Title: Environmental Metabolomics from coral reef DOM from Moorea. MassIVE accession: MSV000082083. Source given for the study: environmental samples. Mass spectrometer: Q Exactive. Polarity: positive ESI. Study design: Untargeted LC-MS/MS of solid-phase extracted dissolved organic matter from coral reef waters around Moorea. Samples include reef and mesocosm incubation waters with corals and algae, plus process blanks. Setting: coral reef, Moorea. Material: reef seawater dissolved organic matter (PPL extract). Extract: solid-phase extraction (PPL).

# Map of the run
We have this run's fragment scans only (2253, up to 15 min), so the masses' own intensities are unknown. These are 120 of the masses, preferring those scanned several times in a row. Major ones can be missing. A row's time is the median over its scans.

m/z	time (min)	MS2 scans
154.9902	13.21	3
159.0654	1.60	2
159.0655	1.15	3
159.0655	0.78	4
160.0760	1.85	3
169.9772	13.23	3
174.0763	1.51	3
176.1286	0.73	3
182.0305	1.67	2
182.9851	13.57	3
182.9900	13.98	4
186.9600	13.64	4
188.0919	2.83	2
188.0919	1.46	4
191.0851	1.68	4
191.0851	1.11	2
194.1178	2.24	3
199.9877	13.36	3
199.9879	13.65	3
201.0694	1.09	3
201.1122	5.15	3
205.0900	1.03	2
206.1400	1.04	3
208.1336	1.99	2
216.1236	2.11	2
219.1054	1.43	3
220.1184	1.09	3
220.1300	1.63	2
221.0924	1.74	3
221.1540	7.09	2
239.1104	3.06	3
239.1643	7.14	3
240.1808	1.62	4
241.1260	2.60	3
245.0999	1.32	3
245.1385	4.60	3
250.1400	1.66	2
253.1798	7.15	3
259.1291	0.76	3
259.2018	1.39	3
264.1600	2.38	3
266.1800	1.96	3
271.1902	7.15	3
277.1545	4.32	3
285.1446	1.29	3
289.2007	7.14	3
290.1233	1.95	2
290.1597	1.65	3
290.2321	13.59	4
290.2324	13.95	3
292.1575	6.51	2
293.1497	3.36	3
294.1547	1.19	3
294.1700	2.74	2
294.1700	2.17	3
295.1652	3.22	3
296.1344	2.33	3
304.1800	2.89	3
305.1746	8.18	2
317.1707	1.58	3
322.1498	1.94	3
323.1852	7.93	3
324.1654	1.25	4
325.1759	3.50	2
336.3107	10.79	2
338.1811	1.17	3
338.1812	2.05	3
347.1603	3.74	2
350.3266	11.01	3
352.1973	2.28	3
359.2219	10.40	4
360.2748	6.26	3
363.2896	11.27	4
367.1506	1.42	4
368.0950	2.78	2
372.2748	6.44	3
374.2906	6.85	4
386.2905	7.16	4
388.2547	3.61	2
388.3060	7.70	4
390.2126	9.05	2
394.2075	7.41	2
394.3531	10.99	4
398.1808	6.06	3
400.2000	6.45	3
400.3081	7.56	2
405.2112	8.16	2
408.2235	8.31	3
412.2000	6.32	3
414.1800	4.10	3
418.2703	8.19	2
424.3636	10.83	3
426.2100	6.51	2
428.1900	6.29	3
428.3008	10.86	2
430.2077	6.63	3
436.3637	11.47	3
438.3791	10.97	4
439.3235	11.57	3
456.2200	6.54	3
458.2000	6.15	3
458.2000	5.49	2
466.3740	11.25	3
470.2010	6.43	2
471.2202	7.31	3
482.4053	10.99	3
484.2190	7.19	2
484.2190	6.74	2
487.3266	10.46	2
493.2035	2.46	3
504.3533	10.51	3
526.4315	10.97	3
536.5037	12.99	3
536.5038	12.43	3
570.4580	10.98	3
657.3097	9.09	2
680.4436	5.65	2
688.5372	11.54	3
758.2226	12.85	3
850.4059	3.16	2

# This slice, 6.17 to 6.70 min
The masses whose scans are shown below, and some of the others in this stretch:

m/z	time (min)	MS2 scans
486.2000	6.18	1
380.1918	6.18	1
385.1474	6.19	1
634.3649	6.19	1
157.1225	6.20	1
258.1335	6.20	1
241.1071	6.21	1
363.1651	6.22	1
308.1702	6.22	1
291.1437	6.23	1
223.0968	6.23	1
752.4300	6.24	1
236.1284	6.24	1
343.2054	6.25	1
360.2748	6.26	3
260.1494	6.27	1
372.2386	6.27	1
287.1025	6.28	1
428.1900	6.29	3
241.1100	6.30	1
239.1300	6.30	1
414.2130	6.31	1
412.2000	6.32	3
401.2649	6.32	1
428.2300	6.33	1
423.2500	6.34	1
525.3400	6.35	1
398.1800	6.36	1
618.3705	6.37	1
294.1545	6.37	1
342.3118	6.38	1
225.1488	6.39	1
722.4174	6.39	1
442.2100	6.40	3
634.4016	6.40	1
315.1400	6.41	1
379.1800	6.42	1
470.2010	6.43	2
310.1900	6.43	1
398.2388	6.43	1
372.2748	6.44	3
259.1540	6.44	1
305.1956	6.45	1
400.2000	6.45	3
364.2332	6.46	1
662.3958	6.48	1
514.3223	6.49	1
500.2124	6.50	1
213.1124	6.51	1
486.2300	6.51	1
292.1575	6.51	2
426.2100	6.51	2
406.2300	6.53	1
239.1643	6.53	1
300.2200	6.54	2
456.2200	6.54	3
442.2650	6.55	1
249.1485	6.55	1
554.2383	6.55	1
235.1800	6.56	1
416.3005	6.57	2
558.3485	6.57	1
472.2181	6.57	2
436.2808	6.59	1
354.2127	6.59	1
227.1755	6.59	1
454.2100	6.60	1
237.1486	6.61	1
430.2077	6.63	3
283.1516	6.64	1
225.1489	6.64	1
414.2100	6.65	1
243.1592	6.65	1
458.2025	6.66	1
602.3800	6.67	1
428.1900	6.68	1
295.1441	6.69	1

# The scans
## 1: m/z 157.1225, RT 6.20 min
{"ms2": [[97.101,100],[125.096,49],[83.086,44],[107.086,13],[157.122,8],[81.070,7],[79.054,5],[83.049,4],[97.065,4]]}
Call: Ion formula C9H17O2+; adduct and structure open.
Peak assignments:
- m/z 79.054 C6H7+
- m/z 81.070 C6H9+ loss of C3H8O2
- m/z 83.049 C5H7O+ loss of C4H10O
- m/z 83.086 C6H11+ loss of C3H6O2
- m/z 97.101 C7H13+ loss of C2H4O2
- m/z 107.086 C8H11+
- m/z 125.096 C8H13O+ loss of CH4O
- m/z 157.122 precursor

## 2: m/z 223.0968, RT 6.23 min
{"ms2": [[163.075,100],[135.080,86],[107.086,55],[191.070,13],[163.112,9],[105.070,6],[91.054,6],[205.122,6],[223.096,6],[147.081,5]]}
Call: Ion formula C12H15O4+; adduct and structure open.
Peak assignments:
- m/z 91.054 C7H7+
- m/z 105.070 C8H9+
- m/z 107.086 C8H11+
- m/z 135.080 C9H11O+ loss of C3H4O3
- m/z 147.081 C10H11O+ loss of C2H4O3
- m/z 163.075 C10H11O2+ loss of C2H4O2
- m/z 191.070 C11H11O3+ loss of CH4O
- m/z 223.096 precursor

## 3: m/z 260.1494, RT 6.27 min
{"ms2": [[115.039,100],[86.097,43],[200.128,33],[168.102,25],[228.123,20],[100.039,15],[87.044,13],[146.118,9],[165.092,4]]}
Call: Ion formula C12H22NO5+; adduct and structure open. Likely class: Carboxylic acids and derivatives.
Peak assignments:
- m/z 86.097 C5H12N+
- m/z 87.044 C4H7O2+
- m/z 100.039 C4H6NO2+
- m/z 115.039 C5H7O3+
- m/z 146.118 C7H16NO2+
- m/z 165.092 C10H13O2+
- m/z 168.102 C9H14NO2+ loss of C3H8O3
- m/z 200.128 C10H18NO3+ loss of C2H4O2
- m/z 228.123 C11H18NO4+ loss of CH4O

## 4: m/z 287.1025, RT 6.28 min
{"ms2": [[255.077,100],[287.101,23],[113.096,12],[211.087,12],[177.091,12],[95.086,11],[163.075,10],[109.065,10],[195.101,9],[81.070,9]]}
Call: Ion C15H15N2O4+, likely [M+H]+ of C15H14N2O4; structure open.
Peak assignments:
- m/z 81.070 C6H9+
- m/z 95.086 C7H11+
- m/z 109.065 C7H9O+
- m/z 163.075 C10H11O2+
- m/z 177.091 C11H13O2+
- m/z 211.087 C13H11N2O+ loss of C2H4O3
- m/z 255.077 C14H11N2O3+ loss of CH4O
- m/z 287.101 precursor
Ranked candidates for C15H14N2O4 [M+H]+:
- COC(OC)c1nc(C(=O)O)cc2c1[nH]c1ccccc12 (in silico) 0.14
- not listed 0.86

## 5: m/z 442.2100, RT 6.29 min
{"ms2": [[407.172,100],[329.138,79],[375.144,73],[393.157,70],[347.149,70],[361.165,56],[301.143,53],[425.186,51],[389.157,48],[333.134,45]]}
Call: Ion formula C21H32NO9+; adduct and structure open.
Peak assignments:
- m/z 301.143 C18H21O4+
- m/z 329.138 C19H21O5+
- m/z 333.134 C18H21O6+
- m/z 347.149 C19H23O6+
- m/z 361.165 C20H25O6+
- m/z 375.144 C20H23O7+
- m/z 407.172 C21H27O8+ loss of H2O + NH3

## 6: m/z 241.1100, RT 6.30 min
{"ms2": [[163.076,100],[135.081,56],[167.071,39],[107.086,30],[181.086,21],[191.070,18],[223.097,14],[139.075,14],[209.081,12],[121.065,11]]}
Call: Low-mass fragments fit 135.081 C9H11O+, 121.065 C8H9O+, 107.086 C8H11+.

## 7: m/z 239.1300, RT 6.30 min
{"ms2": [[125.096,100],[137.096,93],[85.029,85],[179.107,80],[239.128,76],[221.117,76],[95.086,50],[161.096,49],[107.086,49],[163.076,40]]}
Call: Ion C13H19O4+, likely [M+H]+ of C13H18O4; structure open.
Peak assignments:
- m/z 85.029 C4H5O2+
- m/z 95.086 C7H11+
- m/z 107.086 C8H11+
- m/z 125.096 C8H13O+
- m/z 137.096 C9H13O+
- m/z 161.096 C11H13O+ loss of C2H6O3
- m/z 163.076 C10H11O2+ loss of C3H8O2
- m/z 179.107 C11H15O2+ loss of C2H4O2
- m/z 221.117 C13H17O3+ loss of H2O
- m/z 239.128 precursor

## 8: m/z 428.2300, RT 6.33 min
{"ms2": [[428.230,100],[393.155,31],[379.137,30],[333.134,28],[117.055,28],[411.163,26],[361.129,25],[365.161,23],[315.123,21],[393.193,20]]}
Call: Ion C21H34NO8+, likely [M+NH4]+ of C21H30O8; structure open.

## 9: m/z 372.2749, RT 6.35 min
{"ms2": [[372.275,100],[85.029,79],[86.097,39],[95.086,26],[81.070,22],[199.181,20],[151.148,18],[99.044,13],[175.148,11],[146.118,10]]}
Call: [M+H]+ of CAR 13:1;O, C20H37NO5 (rule-based lipid annotation).
Peak assignments:
- m/z 81.070 C6H9+
- m/z 85.029 C4H5O2+
- m/z 86.097 C5H12N+
- m/z 95.086 C7H11+
- m/z 99.044 C5H7O2+
- m/z 146.118 C7H16NO2+
- m/z 151.148 C11H19+
- m/z 175.148 C13H19+
- m/z 372.275 precursor

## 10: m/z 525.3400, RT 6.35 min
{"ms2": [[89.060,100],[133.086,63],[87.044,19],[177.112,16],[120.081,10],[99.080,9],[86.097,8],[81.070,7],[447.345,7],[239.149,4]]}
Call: Low-mass fragments fit 133.086 C6H13O3+, 120.081 C8H10N+, 99.080 C6H11O+, 89.060 C4H9O2+, 87.044 C4H7O2+, 86.097 C5H12N+, 81.070 C6H9+. Often a marker: 133.086 (polyethylene glycol unit), 89.060 (polyethylene glycol unit); isomers are possible.

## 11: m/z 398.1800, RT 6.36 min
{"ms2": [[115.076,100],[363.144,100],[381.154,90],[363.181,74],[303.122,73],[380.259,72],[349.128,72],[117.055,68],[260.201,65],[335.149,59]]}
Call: Ion formula C19H28NO8+; adduct and structure open.
Peak assignments:
- m/z 115.076 C6H11O2+
- m/z 117.055 C5H9O3+
- m/z 303.122 C17H19O5+
- m/z 335.149 C18H23O6+ loss of CH5NO2
- m/z 349.128 C18H21O7+
- m/z 363.144 C19H23O7+ loss of H2O + NH3
- m/z 381.154 C19H25O8+ loss of NH3

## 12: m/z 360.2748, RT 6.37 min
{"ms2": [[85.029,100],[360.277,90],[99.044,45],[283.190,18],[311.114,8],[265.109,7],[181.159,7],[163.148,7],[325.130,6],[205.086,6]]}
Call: acylcarnitine; CAR 12:0;O; C19H37NO5; [M+H]+. The places of the oxygens and of any double bond are not determined.
Peak assignments:
- m/z 85.029 C4H5O2+
- m/z 99.044 C5H7O2+
- m/z 163.148 C12H19+
- m/z 181.159 C12H21O+
- m/z 283.190 C16H27O4+
- m/z 360.277 precursor

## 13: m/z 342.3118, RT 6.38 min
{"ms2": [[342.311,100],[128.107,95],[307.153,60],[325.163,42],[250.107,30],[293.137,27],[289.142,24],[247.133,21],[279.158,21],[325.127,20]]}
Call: Best ion formula, uncertain: C19H40N3O2+. Much of the strong signal is not assigned to this ion.

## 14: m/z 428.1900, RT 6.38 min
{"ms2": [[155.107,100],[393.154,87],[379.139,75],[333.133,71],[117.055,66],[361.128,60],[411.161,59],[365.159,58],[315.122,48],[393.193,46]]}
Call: Ion C20H30NO9+, likely [M+NH4]+ of C20H26O9; structure open.
Peak assignments:
- m/z 117.055 C5H9O3+
- m/z 155.107 C9H15O2+
- m/z 315.122 C18H19O5+
- m/z 333.133 C18H21O6+
- m/z 361.128 C19H21O7+
- m/z 365.159 C19H25O7+ loss of CH5NO2
- m/z 379.139 C19H23O8+
- m/z 393.154 C20H25O8+ loss of H2O + NH3

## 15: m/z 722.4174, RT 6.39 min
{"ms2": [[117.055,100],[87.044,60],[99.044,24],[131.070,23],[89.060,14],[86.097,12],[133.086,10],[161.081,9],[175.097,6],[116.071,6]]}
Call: Tentatively COC(=O)CCOCCOCCOCCOCCOCCOCCOCCOCCOCCOCCOCCOCCOCC(=O)OC or a related isomer (C31H60O17, [M+NH4]+). Likely class: Carboxylic acids and derivatives.
Peak assignments:
- m/z 87.044 C4H7O2+
- m/z 89.060 C4H9O2+
- m/z 99.044 C5H7O2+
- m/z 117.055 C5H9O3+
- m/z 131.070 C6H11O3+
- m/z 133.086 C6H13O3+
- m/z 161.081 C7H13O4+
- m/z 175.097 C8H15O4+
Ranked candidates for C31H60O17 [M+NH4]+:
- COC(=O)CCOCCOCCOCCOCCOCCOCCOCCOCCOCCOCCOCCOCCOCC(=O)OC 0.28
- COC(=O)CCOCCOCCOCCOCCOCCOCCOCCOCCOCCOCCOCCOCCOCCC(=O)O 0.22
- not listed 0.50

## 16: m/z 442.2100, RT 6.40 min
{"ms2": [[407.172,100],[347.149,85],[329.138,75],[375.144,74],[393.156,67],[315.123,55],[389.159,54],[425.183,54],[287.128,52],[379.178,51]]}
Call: Ion C21H32NO9+, likely [M+NH4]+ of C21H28O9; structure open.
Peak assignments:
- m/z 315.123 C18H19O5+
- m/z 329.138 C19H21O5+
- m/z 347.149 C19H23O6+
- m/z 375.144 C20H23O7+
- m/z 389.159 C21H25O7+ loss of 2 H2O + NH3
- m/z 393.156 C20H25O8+
- m/z 407.172 C21H27O8+ loss of H2O + NH3
- m/z 425.183 C21H29O9+ loss of NH3

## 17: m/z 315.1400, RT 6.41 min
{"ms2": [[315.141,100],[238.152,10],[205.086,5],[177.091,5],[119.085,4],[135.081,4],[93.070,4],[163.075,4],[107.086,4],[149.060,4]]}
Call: Low-mass fragments fit 135.081 C9H11O+, 119.085 C9H11+, 107.086 C8H11+, 93.070 C7H9+.

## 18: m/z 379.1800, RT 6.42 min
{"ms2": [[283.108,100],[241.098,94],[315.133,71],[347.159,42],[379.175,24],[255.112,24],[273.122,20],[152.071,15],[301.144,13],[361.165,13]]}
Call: Low-mass fragments fit 152.071 C8H10NO2+.

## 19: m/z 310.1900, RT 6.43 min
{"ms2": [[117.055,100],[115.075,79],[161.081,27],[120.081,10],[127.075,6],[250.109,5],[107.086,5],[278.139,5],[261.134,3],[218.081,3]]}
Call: Low-mass fragments fit 120.081 C8H10N+, 117.055 C5H9O3+, 115.075 C6H11O2+, 107.086 C8H11+.

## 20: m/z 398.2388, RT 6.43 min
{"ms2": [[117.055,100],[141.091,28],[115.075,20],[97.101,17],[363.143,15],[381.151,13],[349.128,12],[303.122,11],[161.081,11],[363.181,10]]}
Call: Ion C17H36NO9+, likely [M+NH4]+ of C17H32O9; structure open. Likely class: Carboxylic acids and derivatives. A better scan would help confirm this.
Peak assignments:
- m/z 97.101 C7H13+
- m/z 115.075 C6H11O2+
- m/z 117.055 C5H9O3+
- m/z 141.091 C8H13O2+
- m/z 161.081 C7H13O4+

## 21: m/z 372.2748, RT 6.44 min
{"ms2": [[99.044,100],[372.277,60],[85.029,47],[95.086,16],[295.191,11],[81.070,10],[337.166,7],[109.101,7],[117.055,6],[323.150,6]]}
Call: Level 3: CAR 13:1;O | C20H37NO5 | [M+H]+.
Peak assignments:
- m/z 81.070 C6H9+
- m/z 85.029 C4H5O2+
- m/z 95.086 C7H11+
- m/z 99.044 C5H7O2+
- m/z 109.101 C8H13+
- m/z 117.055 C5H9O3+
- m/z 295.191 C17H27O4+
- m/z 372.277 precursor

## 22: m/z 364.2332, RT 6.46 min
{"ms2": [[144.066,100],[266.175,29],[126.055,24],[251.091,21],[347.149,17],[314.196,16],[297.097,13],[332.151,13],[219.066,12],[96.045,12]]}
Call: Ion C17H34NO7+, likely [M+H]+ of C17H33NO7; structure open. Likely class: Organooxygen compounds.
Peak assignments:
- m/z 96.045 C5H6NO+
- m/z 126.055 C6H8NO2+
- m/z 144.066 C6H10NO3+
- m/z 266.175 C15H24NO3+
- m/z 314.196 C16H28NO5+

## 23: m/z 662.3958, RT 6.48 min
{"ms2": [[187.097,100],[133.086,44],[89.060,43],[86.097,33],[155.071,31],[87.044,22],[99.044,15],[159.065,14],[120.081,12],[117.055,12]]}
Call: Ion formula C29H60NO15+; adduct and structure open. A better scan would help confirm this.
Peak assignments:
- m/z 87.044 C4H7O2+
- m/z 89.060 C4H9O2+
- m/z 99.044 C5H7O2+
- m/z 117.055 C5H9O3+
- m/z 133.086 C6H13O3+
- m/z 155.071 C8H11O3+
- m/z 159.065 C7H11O4+
- m/z 187.097 C9H15O4+

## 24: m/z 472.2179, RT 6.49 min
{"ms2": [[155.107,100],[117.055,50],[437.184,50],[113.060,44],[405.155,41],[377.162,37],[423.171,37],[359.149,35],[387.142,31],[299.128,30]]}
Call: Best ion formula, uncertain: C22H34NO10+.
Peak assignments:
- m/z 113.060 C6H9O2+
- m/z 117.055 C5H9O3+
- m/z 155.107 C9H15O2+
- m/z 359.149 C20H23O6+
- m/z 405.155 C21H25O8+

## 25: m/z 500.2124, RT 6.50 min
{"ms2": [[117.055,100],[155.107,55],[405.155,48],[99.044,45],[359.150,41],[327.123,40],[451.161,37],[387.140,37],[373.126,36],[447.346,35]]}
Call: Best ion formula, uncertain: C23H34NO11+.
Peak assignments:
- m/z 99.044 C5H7O2+
- m/z 117.055 C5H9O3+
- m/z 155.107 C9H15O2+
- m/z 359.150 C20H23O6+
- m/z 405.155 C21H25O8+
- m/z 451.161 C22H27O10+

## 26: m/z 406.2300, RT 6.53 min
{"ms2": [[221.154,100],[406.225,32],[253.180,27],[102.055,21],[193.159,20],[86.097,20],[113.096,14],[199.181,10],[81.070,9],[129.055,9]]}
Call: Low-mass fragments fit 129.055 C6H9O3+, 113.096 C7H13O+, 102.055 C4H8NO2+, 86.097 C5H12N+, 81.070 C6H9+. Often a marker: 86.097 (leucine or isoleucine immonium); isomers are possible.

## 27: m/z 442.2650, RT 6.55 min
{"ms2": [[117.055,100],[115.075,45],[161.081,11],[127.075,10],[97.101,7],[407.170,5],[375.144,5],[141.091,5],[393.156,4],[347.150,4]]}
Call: Ion C19H40NO10+, likely [M+NH4]+ of C19H36O10; structure open. Likely class: Carboxylic acids and derivatives.
Peak assignments:
- m/z 97.101 C7H13+
- m/z 115.075 C6H11O2+
- m/z 117.055 C5H9O3+
- m/z 127.075 C7H11O2+
- m/z 141.091 C8H13O2+
- m/z 161.081 C7H13O4+

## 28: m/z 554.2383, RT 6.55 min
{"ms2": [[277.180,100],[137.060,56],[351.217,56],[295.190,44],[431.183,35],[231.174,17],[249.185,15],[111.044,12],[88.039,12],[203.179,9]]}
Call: Low-mass fragments fit 111.044 C6H7O2+, 88.039 C3H6NO2+.

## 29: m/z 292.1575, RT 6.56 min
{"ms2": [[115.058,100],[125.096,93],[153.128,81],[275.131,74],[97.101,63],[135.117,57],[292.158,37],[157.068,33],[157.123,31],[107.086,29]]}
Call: Ion formula C13H26NO4S+; adduct and structure open. A better scan would help confirm this.
Peak assignments:
- m/z 97.101 C7H13+
- m/z 107.086 C8H11+
- m/z 115.058 C6H11S+
- m/z 125.096 C8H13O+
- m/z 135.117 C10H15+
- m/z 153.128 C10H17O+
- m/z 157.068 C8H13OS+
- m/z 157.123 C9H17O2+
- m/z 275.131 C13H23O4S+ loss of NH3
- m/z 292.158 precursor

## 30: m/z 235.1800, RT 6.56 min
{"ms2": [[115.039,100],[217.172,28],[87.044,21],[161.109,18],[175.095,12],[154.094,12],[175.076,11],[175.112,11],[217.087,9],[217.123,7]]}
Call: Unassigned.

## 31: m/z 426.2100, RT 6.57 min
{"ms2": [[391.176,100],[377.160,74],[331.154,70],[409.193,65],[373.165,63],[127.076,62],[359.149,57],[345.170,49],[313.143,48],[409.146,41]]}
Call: Ion C21H32NO8+, likely [M+NH4]+ of C21H28O8; structure open.
Peak assignments:
- m/z 127.076 C7H11O2+
- m/z 313.143 C19H21O4+
- m/z 331.154 C19H23O5+
- m/z 345.170 C20H25O5+
- m/z 359.149 C20H23O6+
- m/z 373.165 C21H25O6+ loss of 2 H2O + NH3
- m/z 377.160 C20H25O7+
- m/z 391.176 C21H27O7+ loss of H2O + NH3

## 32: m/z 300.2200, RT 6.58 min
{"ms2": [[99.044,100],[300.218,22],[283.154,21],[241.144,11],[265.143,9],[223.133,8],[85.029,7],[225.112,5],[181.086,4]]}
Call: Best ion formula, uncertain: C16H30NO4+.
Peak assignments:
- m/z 85.029 C4H5O2+
- m/z 99.044 C5H7O2+
- m/z 223.133 C13H19O3+
- m/z 241.144 C13H21O4+ loss of C3H9N
- m/z 300.218 precursor

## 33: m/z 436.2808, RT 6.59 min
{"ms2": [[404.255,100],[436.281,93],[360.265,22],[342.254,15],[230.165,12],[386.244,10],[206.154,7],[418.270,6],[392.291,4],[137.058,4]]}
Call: Ion C23H38N3O5+, likely [M+H]+ of C23H37N3O5; structure open.
Peak assignments:
- m/z 206.154 C13H20NO+
- m/z 230.165 C14H20N3+
- m/z 342.254 C21H32N3O+ loss of C2H6O4
- m/z 360.265 C21H34N3O2+ loss of C2H4O3
- m/z 386.244 C22H32N3O3+
- m/z 404.255 C22H34N3O4+ loss of CH4O
- m/z 418.270 C23H36N3O4+ loss of H2O
- m/z 436.281 precursor

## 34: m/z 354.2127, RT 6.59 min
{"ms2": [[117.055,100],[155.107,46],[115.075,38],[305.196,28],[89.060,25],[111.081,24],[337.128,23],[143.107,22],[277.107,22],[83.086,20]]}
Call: Ion C15H32NO8+, likely [M+NH4]+ of C15H28O8; structure open.
Peak assignments:
- m/z 83.086 C6H11+
- m/z 89.060 C4H9O2+
- m/z 111.081 C7H11O+
- m/z 115.075 C6H11O2+
- m/z 117.055 C5H9O3+
- m/z 143.107 C8H15O2+
- m/z 155.107 C9H15O2+

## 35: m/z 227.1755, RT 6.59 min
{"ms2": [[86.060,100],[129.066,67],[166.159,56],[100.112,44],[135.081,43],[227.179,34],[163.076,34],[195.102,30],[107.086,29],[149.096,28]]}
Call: Ion C12H23N2O2+, likely [M+H]+ of C12H22N2O2; structure open.
Peak assignments:
- m/z 86.060 C4H8NO+
- m/z 100.112 C6H14N+
- m/z 107.086 C8H11+
- m/z 129.066 C5H9N2O2+ loss of C7H14
- m/z 135.081 C9H11O+
- m/z 149.096 C10H13O+
- m/z 166.159 C11H20N+ loss of CH3NO2

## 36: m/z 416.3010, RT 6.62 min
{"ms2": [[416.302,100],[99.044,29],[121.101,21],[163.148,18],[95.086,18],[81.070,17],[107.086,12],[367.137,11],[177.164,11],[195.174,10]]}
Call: Best ion formula, uncertain: C22H42NO6+.
Peak assignments:
- m/z 81.070 C6H9+
- m/z 95.086 C7H11+
- m/z 99.044 C5H7O2+
- m/z 107.086 C8H11+
- m/z 121.101 C9H13+
- m/z 163.148 C12H19+
- m/z 177.164 C13H21+
- m/z 195.174 C13H23O+
- m/z 416.302 precursor

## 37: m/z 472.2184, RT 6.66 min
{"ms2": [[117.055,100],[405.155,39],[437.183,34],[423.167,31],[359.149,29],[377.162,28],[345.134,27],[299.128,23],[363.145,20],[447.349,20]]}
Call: Ion C22H34NO10+, likely [M+NH4]+ of C22H30O10; structure open.
Peak assignments:
- m/z 117.055 C5H9O3+
- m/z 345.134 C19H21O6+
- m/z 359.149 C20H23O6+
- m/z 363.145 C19H23O7+
- m/z 405.155 C21H25O8+

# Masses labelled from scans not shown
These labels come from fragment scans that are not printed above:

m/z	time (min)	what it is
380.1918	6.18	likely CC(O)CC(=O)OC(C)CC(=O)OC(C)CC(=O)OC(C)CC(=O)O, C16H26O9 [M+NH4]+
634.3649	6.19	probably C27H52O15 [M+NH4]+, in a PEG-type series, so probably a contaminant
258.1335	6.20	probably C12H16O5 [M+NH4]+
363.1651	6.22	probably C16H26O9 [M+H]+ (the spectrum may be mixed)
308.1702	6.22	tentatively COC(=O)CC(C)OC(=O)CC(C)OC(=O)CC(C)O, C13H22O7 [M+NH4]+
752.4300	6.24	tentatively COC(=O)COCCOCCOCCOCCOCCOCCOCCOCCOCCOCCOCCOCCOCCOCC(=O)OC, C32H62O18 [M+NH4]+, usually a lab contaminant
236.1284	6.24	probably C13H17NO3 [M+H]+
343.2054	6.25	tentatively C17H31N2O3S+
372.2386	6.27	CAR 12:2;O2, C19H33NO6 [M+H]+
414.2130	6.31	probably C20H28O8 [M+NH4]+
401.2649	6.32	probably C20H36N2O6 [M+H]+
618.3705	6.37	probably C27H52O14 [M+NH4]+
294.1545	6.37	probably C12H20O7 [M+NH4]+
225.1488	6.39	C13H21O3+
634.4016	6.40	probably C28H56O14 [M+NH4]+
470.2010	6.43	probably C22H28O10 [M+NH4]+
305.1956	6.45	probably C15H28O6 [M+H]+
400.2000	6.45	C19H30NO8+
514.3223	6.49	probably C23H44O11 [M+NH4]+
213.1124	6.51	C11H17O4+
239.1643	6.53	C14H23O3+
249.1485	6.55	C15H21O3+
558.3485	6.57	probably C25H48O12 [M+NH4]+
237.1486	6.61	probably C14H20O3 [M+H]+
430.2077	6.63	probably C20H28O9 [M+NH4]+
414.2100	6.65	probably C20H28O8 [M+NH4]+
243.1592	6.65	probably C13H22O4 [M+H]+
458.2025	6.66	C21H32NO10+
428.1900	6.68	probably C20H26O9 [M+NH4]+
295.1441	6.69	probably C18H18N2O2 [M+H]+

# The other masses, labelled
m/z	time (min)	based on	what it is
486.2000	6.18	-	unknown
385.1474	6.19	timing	probably [M+Na]+ of the molecule that gives 380.1918 (C16H26O9)
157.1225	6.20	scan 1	C9H17O2+
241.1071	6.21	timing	probably [M+H]+ of the molecule that gives 258.1335 (C12H16O5)
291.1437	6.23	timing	probably [M+H]+ of the molecule that gives 308.1702 (tentatively COC(=O)CC(C)OC(=O)CC(C)OC(=O)CC(C)O)
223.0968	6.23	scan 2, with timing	probably [M+H-H2O]+ of the molecule that gives 258.1335 (C12H16O5)
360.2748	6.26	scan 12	CAR 12:0;O, C19H37NO5 [M+H]+
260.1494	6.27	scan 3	C12H22NO5+
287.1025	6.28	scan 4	probably C15H14N2O4 [M+H]+
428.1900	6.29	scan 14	probably C20H26O9 [M+NH4]+
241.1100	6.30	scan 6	unknown
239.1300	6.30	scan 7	probably C13H18O4 [M+H]+
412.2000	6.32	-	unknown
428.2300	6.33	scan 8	probably C21H30O8 [M+NH4]+
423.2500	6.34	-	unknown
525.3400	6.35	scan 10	unknown
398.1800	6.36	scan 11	C19H28NO8+
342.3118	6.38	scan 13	tentatively C19H40N3O2+ (the spectrum may be mixed)
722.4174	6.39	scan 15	tentatively COC(=O)CCOCCOCCOCCOCCOCCOCCOCCOCCOCCOCCOCCOCCOCC(=O)OC or an isomer, C31H60O17 [M+NH4]+, usually a lab contaminant
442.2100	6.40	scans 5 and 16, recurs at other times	probably C21H28O9 [M+NH4]+ (perhaps background, or a peak's tail)
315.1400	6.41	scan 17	unknown
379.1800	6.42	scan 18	unknown
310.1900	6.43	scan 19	unknown
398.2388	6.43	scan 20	probably C17H32O9 [M+NH4]+, in a PEG-type series, so probably a contaminant
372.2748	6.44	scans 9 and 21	CAR 13:1;O, C20H37NO5 [M+H]+
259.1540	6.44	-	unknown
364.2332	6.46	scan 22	probably C17H33NO7 [M+H]+
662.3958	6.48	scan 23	probably C29H60NO15+
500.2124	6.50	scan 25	tentatively C23H34NO11+
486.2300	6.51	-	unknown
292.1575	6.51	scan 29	probably C13H26NO4S+
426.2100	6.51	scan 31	probably C21H28O8 [M+NH4]+
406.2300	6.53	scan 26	unknown
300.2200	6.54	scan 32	tentatively C16H30NO4+
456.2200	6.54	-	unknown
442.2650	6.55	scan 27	probably C19H36O10 [M+NH4]+, in a PEG-type series, so probably a contaminant
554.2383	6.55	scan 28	unknown
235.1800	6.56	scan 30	unknown
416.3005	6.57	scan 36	tentatively C22H42NO6+
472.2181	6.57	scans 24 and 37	probably C22H30O10 [M+NH4]+
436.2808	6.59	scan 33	probably C23H37N3O5 [M+H]+
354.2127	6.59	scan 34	probably C15H28O8 [M+NH4]+, in a PEG-type series, so probably a contaminant
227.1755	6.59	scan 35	probably C12H22N2O2 [M+H]+
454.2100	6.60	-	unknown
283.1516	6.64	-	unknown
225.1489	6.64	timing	probably [M+H-H2O]+ of the molecule that gives 243.1592 (C13H22O4)
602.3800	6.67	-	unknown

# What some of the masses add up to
- At 6.18 min, 2 masses probably come from one molecule, likely CC(O)CC(=O)OC(C)CC(=O)OC(C)CC(=O)OC(C)CC(=O)O (C16H26O9): 380.1918 [M+NH4]+ and 385.1474 [M+Na]+.
- At 6.20 min, 3 masses probably come from one molecule, C12H16O5: 258.1335 [M+NH4]+, 241.1071 [M+H]+ and 223.0968 [M+H-H2O]+.
- At 6.22 min, 2 masses probably come from one molecule, tentatively COC(=O)CC(C)OC(=O)CC(C)OC(=O)CC(C)O (C13H22O7): 308.1702 [M+NH4]+ and 291.1437 [M+H]+.
- At 6.65 min, 2 masses probably come from one molecule, C13H22O4: 243.1592 [M+H]+ and 225.1489 [M+H-H2O]+.